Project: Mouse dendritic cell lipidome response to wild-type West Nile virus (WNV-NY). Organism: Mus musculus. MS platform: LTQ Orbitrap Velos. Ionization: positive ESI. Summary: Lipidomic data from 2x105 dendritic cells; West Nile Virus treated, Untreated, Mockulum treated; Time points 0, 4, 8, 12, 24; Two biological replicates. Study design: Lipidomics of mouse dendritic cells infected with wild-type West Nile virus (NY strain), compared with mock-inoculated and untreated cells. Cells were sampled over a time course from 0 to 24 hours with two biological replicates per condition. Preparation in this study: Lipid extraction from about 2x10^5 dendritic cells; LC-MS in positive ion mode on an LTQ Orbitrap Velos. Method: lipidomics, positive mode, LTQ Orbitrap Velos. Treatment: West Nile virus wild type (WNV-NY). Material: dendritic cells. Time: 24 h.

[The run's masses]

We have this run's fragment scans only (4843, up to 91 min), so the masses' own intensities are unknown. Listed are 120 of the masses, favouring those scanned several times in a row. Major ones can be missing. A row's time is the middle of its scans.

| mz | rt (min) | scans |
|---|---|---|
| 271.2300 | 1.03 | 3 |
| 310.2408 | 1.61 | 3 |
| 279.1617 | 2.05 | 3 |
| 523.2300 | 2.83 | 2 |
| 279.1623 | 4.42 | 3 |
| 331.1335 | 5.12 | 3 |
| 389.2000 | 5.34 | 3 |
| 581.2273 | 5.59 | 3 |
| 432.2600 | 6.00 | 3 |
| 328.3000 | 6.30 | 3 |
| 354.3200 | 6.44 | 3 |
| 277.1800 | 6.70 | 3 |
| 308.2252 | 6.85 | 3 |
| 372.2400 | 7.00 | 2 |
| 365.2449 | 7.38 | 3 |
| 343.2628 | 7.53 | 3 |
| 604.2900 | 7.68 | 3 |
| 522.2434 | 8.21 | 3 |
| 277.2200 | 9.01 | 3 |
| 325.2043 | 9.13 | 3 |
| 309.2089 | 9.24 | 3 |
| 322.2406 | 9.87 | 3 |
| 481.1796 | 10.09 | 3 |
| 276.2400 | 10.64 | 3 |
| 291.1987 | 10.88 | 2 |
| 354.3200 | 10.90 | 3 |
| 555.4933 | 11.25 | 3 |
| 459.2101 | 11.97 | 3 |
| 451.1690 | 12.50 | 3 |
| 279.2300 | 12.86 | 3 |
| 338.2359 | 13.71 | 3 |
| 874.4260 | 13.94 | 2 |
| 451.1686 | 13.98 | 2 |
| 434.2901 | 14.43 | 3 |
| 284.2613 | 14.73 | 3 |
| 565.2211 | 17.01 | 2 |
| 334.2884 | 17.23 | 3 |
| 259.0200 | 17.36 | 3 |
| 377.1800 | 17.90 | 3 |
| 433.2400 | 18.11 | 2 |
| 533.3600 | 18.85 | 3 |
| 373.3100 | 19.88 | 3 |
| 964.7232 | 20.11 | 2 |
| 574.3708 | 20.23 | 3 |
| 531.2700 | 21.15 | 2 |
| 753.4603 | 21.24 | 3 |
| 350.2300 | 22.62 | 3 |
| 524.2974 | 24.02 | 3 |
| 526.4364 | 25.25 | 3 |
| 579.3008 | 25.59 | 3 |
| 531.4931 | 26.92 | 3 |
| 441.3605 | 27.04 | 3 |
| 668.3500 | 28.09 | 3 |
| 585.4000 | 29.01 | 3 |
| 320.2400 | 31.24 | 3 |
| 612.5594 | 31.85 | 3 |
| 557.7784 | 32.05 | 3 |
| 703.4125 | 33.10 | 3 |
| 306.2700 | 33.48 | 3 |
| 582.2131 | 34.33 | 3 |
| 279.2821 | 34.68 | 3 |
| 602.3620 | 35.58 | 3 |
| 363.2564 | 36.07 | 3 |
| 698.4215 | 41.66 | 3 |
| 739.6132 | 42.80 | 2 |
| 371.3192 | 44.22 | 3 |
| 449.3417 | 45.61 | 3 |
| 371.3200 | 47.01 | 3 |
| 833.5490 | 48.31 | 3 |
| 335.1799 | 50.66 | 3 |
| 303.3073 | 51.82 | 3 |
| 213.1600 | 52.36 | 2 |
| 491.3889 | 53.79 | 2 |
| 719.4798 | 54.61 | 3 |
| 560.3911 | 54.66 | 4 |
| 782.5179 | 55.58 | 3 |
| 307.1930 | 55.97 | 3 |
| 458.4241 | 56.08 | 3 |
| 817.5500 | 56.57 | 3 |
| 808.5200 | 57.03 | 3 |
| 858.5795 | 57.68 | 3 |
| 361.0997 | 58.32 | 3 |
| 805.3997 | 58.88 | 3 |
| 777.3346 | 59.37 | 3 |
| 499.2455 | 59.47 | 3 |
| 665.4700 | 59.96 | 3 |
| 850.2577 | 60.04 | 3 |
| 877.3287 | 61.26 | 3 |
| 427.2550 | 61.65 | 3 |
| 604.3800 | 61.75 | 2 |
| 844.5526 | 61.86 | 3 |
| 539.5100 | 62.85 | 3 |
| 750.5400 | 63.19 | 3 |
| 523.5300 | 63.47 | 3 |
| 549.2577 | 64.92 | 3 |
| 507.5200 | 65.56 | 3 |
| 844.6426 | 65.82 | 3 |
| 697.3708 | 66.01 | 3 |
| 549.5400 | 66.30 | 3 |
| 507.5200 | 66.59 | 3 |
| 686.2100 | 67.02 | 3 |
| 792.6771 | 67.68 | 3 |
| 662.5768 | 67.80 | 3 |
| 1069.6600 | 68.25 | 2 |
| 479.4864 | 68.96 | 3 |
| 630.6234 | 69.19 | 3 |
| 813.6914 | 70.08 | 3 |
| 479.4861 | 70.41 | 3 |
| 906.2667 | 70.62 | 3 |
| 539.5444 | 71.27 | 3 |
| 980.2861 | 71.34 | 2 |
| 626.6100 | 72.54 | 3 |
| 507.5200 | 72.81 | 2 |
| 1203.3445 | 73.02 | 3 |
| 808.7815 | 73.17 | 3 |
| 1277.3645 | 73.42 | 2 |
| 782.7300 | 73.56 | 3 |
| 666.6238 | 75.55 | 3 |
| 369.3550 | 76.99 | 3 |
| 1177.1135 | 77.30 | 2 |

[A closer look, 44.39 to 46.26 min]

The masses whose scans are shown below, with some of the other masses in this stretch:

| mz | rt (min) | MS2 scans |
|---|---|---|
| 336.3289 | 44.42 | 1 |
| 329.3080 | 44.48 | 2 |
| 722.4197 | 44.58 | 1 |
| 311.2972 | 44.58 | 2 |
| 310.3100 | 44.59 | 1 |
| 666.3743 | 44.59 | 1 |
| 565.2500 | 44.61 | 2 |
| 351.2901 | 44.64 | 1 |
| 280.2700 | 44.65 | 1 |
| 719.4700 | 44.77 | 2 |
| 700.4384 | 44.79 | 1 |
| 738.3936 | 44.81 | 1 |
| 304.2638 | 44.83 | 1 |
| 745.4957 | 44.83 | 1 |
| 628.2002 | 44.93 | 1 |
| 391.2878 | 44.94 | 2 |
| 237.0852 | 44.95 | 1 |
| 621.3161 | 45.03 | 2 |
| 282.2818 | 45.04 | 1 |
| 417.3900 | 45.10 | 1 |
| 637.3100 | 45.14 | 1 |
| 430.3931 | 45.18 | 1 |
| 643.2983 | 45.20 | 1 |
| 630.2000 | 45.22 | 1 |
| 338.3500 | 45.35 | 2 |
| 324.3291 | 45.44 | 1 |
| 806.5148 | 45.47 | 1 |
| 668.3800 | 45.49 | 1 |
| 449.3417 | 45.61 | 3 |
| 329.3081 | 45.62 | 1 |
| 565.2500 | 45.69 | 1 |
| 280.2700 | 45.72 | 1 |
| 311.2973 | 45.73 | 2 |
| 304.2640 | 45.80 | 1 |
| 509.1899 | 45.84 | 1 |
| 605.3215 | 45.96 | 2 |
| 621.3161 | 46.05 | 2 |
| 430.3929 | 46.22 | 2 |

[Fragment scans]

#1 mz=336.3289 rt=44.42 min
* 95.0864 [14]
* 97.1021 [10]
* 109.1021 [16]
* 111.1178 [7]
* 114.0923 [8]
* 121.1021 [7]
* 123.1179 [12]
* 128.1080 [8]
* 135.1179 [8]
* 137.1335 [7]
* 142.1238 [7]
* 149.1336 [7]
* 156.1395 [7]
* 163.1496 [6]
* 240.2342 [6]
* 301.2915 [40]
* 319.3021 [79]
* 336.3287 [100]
Precursor loses NH3 to 319.3021, H2O + NH3 to 301.2915. The ion is C22H42NO+. Estimated probability 0.99.

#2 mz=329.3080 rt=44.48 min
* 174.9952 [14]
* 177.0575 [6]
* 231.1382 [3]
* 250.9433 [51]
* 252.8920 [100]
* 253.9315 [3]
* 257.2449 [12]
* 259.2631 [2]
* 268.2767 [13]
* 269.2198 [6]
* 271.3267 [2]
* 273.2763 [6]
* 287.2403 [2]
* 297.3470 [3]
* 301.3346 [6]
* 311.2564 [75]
Tentative composition C20H41O3+. Some main peaks are unassigned, so the spectrum may be mixed.

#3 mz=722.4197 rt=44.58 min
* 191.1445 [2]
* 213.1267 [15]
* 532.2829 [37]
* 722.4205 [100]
C42H57N3NaO6+; most likely C42H57N3O6 as [M+Na]+. No structure assigned. Estimated probability 0.89. Class: Benzene and substituted derivatives.

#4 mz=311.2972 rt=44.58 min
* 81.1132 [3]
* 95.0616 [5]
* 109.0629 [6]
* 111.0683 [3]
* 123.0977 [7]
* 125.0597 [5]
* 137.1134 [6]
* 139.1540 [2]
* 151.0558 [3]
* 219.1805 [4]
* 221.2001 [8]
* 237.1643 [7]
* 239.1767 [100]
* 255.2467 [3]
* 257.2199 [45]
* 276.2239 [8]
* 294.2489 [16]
The ion is C20H39O2+. This scan alone may not settle the call. Some main peaks are unassigned, so the spectrum may be mixed.

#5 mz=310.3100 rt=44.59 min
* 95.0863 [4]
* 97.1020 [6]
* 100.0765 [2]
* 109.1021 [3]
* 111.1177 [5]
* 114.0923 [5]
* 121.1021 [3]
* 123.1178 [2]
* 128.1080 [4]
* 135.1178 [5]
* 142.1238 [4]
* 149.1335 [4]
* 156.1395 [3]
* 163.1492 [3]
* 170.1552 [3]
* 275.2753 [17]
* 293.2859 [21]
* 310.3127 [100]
Small ions: 128.1080 C7H14NO+, 114.0923 C6H12NO+, 111.1177 C8H15+, 97.1020 C7H13+, 95.0863 C7H11+.

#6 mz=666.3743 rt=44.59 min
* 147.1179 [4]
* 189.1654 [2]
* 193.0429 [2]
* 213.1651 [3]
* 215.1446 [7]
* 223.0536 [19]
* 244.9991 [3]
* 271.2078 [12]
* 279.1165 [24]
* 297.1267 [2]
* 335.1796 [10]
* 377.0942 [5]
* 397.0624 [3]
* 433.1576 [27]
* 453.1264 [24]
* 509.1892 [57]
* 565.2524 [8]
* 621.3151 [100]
Precursor loses C2H7N to 621.3151. Candidate ion formulas, none certain: C35H58NO7P2+, score 0.36.

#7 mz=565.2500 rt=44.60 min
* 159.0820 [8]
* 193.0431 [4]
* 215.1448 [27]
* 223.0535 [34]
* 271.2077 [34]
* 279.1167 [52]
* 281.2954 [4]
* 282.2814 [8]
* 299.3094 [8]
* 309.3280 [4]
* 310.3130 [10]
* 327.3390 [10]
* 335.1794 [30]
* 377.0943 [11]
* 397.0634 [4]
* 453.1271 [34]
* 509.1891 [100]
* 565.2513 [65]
Tentative composition C29H43O7P2+. Estimated probability 0.58.

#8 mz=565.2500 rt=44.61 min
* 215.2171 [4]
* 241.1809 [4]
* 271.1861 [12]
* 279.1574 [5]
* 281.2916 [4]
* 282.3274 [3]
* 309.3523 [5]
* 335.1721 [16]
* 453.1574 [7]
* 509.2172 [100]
No confident match or formula.

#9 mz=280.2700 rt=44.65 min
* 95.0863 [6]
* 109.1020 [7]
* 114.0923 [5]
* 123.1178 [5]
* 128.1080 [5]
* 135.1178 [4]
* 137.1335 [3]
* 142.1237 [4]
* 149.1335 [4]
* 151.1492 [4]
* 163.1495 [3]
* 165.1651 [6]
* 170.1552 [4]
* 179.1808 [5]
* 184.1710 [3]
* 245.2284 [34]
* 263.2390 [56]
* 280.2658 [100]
Unknown.

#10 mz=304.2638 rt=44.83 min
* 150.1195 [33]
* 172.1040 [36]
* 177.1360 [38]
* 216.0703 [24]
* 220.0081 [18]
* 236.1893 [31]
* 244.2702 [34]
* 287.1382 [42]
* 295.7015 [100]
The ion is C18H35NNaO+. Another ion of the same compound would help confirm this.

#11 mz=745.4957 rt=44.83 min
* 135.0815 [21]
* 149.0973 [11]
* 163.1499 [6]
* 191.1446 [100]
Small ions: 163.1499 C12H19+, 149.0973 C10H13O+, 135.0815 C9H11O+. Candidate ion formulas, none certain: C43H69O10+, score 0.52. If right, neutral C43H68O10, [M+H]+.

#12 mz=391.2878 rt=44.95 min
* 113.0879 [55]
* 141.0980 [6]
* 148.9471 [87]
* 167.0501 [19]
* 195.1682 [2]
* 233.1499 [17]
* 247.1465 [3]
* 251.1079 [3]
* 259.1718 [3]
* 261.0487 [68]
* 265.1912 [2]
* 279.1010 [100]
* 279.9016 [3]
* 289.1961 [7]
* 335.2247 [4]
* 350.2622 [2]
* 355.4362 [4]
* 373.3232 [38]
Tentative composition C24H39O4+. Some main peaks are unassigned, so the spectrum may be mixed.

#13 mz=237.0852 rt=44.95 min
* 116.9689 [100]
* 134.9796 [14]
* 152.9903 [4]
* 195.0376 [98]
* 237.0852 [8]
Likely calcium adduct ion: CaC8H21O3S+. Estimated probability 0.93.

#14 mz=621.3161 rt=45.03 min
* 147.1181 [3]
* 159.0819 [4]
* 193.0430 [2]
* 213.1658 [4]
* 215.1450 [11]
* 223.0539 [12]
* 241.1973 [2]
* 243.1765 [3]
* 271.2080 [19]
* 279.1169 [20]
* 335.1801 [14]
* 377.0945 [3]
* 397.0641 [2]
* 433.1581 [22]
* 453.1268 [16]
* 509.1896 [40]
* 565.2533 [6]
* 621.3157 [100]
C33H51O7P2+; most likely C33H50O7P2 as [M+H]+. No structure assigned. Estimated probability 0.96. Class: Benzene and substituted derivatives.

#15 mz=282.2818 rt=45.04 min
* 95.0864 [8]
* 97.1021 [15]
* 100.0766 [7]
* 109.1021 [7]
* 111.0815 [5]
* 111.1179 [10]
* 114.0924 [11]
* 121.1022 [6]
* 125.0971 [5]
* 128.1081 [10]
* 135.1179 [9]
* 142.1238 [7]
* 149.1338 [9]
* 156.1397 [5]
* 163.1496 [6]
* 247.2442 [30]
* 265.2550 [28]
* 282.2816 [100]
Precursor loses NH3 to 265.2550, H2O + NH3 to 247.2442. A weak lead: FA 18:1 amide, C18H35NO, [M+H]+. Estimated probability 0.53.

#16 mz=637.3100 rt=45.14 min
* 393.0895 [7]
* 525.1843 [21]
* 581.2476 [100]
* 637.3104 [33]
Precursor loses C4H8 to 581.2476. Candidate ion formulas, none certain: C29H49O15+, score 0.16; C33H49O10S+, score 0.15.

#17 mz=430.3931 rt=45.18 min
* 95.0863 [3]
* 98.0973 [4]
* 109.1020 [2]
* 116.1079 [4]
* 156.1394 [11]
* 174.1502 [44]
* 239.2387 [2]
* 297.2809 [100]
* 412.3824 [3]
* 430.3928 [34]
C25H52NO4+; most likely C25H51NO4 as [M+H]+. No structure assigned. Estimated probability 0.98. Class: Fatty Acyls.
Possible structures for C25H51NO4 [M+H]+ (probability):
CCCCCCCCCCCCCCCC(=O)OC(C)CN(CC(C)O)CC(C)O (in silico) (17%)
something else (83%)

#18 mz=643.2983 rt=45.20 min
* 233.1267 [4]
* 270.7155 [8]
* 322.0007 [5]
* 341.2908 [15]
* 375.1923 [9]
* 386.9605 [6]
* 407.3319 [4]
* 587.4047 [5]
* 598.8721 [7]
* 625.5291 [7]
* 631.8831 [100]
The ion is C33H50NaO7P2+. Another ion of the same compound would help confirm this.

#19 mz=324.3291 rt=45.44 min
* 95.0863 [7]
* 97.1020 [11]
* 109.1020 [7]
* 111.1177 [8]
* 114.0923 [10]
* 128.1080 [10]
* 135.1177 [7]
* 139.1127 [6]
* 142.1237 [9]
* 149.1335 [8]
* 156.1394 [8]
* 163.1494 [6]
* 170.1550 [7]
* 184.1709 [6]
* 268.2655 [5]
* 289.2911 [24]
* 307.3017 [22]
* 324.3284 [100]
Precursor loses NH3 to 307.3017, H2O + NH3 to 289.2911, C4H8 to 268.2655. C21H42NO+; most likely C21H41NO as [M+H]+. No structure assigned. Estimated probability 0.94. Class: Fatty Acyls.

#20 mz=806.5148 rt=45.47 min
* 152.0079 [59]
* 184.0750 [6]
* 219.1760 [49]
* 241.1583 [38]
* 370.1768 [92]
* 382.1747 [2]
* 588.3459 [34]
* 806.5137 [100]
Tentatively CC(C)Cc1cc(Cn2c(=O)n(Cc3cc(CC(C)C)c(O)c(C(C)(C)C)c3)c(=O)n(Cc3cc(CC(C)C)c(O)c(C(C)(C)C)c3)c2=O)cc(C(C)(C)C)c1O or a related isomer (C48H69N3O6, [M+Na]+). Estimated probability 0.51. Class: Benzene and substituted derivatives.

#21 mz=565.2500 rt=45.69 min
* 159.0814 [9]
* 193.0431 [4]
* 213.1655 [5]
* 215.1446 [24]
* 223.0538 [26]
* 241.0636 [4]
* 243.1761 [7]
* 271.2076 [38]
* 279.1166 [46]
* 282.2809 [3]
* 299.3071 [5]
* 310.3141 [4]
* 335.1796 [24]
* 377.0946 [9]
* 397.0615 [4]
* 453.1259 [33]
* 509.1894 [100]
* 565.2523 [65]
Tentative composition C29H43O7P2+. Estimated probability 0.58.

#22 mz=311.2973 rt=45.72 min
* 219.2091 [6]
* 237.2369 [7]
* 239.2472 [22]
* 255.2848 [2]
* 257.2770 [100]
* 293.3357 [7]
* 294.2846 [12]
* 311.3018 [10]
The ion is C20H39O2+. This scan alone may not settle the call. Some main peaks are unassigned, so the spectrum may be mixed.

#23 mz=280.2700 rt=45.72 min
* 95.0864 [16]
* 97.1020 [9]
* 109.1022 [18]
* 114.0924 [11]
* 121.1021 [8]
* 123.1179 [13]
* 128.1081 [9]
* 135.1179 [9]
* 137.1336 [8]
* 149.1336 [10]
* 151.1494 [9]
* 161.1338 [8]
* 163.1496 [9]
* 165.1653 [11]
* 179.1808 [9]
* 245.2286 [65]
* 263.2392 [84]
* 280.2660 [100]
Unknown.

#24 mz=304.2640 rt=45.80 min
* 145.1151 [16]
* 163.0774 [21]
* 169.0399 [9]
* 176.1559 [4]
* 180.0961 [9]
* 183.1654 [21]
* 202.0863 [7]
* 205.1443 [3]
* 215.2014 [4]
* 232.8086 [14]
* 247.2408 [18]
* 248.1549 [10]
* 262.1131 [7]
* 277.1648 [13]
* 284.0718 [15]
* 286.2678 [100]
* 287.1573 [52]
The ion is C18H35NNaO+. Another ion of the same compound would help confirm this.

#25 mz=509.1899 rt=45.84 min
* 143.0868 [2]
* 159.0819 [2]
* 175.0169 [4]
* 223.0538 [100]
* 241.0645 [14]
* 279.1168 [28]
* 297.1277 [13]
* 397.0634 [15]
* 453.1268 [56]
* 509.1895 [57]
Likely metal adduct ion. Estimated probability 0.66.

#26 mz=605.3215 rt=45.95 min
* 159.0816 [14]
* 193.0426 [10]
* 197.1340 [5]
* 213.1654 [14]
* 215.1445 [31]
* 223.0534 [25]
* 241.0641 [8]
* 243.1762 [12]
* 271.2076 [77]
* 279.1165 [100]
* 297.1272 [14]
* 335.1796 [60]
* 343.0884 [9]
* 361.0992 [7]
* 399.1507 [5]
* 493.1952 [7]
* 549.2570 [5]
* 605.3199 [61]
Bis (2,4-di-tert-butylphenyl) pentaerythritol diphosphite, C33H50O6P2, [M+H]+, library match (level 2). SMILES CC(C)(C)c1ccc(OP2OCC3(CO2)COP(Oc2ccc(C(C)(C)C)cc2C(C)(C)C)OC3)c(C(C)(C)C)c1 Isomers are not excluded.

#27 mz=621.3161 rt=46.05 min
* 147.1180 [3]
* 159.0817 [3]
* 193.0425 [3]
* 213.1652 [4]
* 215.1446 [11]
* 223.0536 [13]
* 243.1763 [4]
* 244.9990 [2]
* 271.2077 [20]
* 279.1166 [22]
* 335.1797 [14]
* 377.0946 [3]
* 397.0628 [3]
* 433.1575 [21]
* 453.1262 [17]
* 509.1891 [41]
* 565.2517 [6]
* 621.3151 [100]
C33H51O7P2+; most likely C33H50O7P2 as [M+H]+. No structure assigned. Estimated probability 0.96. Class: Benzene and substituted derivatives.

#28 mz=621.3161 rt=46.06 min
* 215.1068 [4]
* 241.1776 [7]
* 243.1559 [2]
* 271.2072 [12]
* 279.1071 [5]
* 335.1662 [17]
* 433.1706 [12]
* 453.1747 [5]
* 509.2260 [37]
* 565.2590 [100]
The ion is C33H51O7P2+. This scan alone may not settle the call.

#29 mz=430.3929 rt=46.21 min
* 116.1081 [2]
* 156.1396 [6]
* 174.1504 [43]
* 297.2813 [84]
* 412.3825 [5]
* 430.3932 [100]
C25H52NO4+; most likely C25H51NO4 as [M+H]+. No structure assigned. Estimated probability 0.98. Class: Fatty Acyls.
Possible structures for C25H51NO4 [M+H]+ (probability):
CCCCCCCCCCCCCCCC(=O)OC(C)CN(CC(C)O)CC(C)O (in silico) (17%)
something else (83%)

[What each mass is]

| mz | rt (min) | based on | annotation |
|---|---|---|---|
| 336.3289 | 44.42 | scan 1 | C22H42NO+ |
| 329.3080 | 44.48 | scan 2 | tentatively C20H41O3+ (the spectrum may be mixed) |
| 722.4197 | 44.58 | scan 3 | probably C42H57N3O6 [M+Na]+ |
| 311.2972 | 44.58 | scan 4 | probably C20H39O2+ (the spectrum may be mixed) |
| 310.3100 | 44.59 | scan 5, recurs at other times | unknown (perhaps background, or a peak's tail) |
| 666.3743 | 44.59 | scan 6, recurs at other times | unknown (perhaps background, or a peak's tail) |
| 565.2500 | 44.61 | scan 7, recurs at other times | tentatively C29H43O7P2+ (perhaps background, or a peak's tail) |
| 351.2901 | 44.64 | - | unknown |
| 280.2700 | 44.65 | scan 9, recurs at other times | unknown (perhaps background, or a peak's tail) |
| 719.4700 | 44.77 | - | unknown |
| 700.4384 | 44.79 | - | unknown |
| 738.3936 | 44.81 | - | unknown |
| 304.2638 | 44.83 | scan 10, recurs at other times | probably C18H35NNaO+ (perhaps background, or a peak's tail) |
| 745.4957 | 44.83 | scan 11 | unknown |
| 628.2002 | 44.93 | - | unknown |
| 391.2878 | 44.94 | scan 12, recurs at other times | tentatively C24H39O4+ (the spectrum may be mixed) (perhaps background, or a peak's tail) |
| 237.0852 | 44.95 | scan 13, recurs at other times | probably a calcium adduct ion (perhaps background, or a peak's tail) |
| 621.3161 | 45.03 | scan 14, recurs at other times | probably C33H50O7P2 [M+H]+ (perhaps background, or a peak's tail) |
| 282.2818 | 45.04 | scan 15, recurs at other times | tentatively FA 18:1 amide, C18H35NO [M+H]+, usually a lab contaminant (perhaps background, or a peak's tail) |
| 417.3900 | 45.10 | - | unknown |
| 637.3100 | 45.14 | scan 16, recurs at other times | unknown (perhaps background, or a peak's tail) |
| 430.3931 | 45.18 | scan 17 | probably C25H51NO4 [M+H]+ |
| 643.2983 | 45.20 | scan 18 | probably C33H50NaO7P2+ |
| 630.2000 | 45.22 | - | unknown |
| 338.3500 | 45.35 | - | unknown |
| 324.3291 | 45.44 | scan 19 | probably C21H41NO [M+H]+ |
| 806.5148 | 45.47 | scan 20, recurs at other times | tentatively CC(C)Cc1cc(Cn2c(=O)n(Cc3cc(CC(C)C)c(O)c(C(C)(C)C)c3)c(=O)n(Cc3cc(CC(C)C)c(O)c(C(C)(C)C)c3)c2=O)cc(C(C)(C)C)c1O or an isomer, C48H69N3O6 [M+Na]+, usually a lab contaminant (perhaps background, or a peak's tail) |
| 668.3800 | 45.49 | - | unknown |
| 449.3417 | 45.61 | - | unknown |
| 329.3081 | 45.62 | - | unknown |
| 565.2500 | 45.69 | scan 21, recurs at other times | tentatively C29H43O7P2+ (perhaps background, or a peak's tail) |
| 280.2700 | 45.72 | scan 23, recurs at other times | unknown (perhaps background, or a peak's tail) |
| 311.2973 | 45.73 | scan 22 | probably C20H39O2+ (the spectrum may be mixed) |
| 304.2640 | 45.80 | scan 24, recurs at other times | probably C18H35NNaO+ (perhaps background, or a peak's tail) |
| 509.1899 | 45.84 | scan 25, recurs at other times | probably a metal adduct ion (perhaps background, or a peak's tail) |
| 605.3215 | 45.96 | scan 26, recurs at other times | putatively Bis (2,4-di-tert-butylphenyl) pentaerythritol diphosphite, C33H50O6P2 [M+H]+, usually a lab contaminant (perhaps background, or a peak's tail) |
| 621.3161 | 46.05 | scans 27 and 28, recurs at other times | probably C33H50O7P2 [M+H]+ (perhaps background, or a peak's tail) |
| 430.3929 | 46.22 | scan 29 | probably C25H51NO4 [M+H]+ |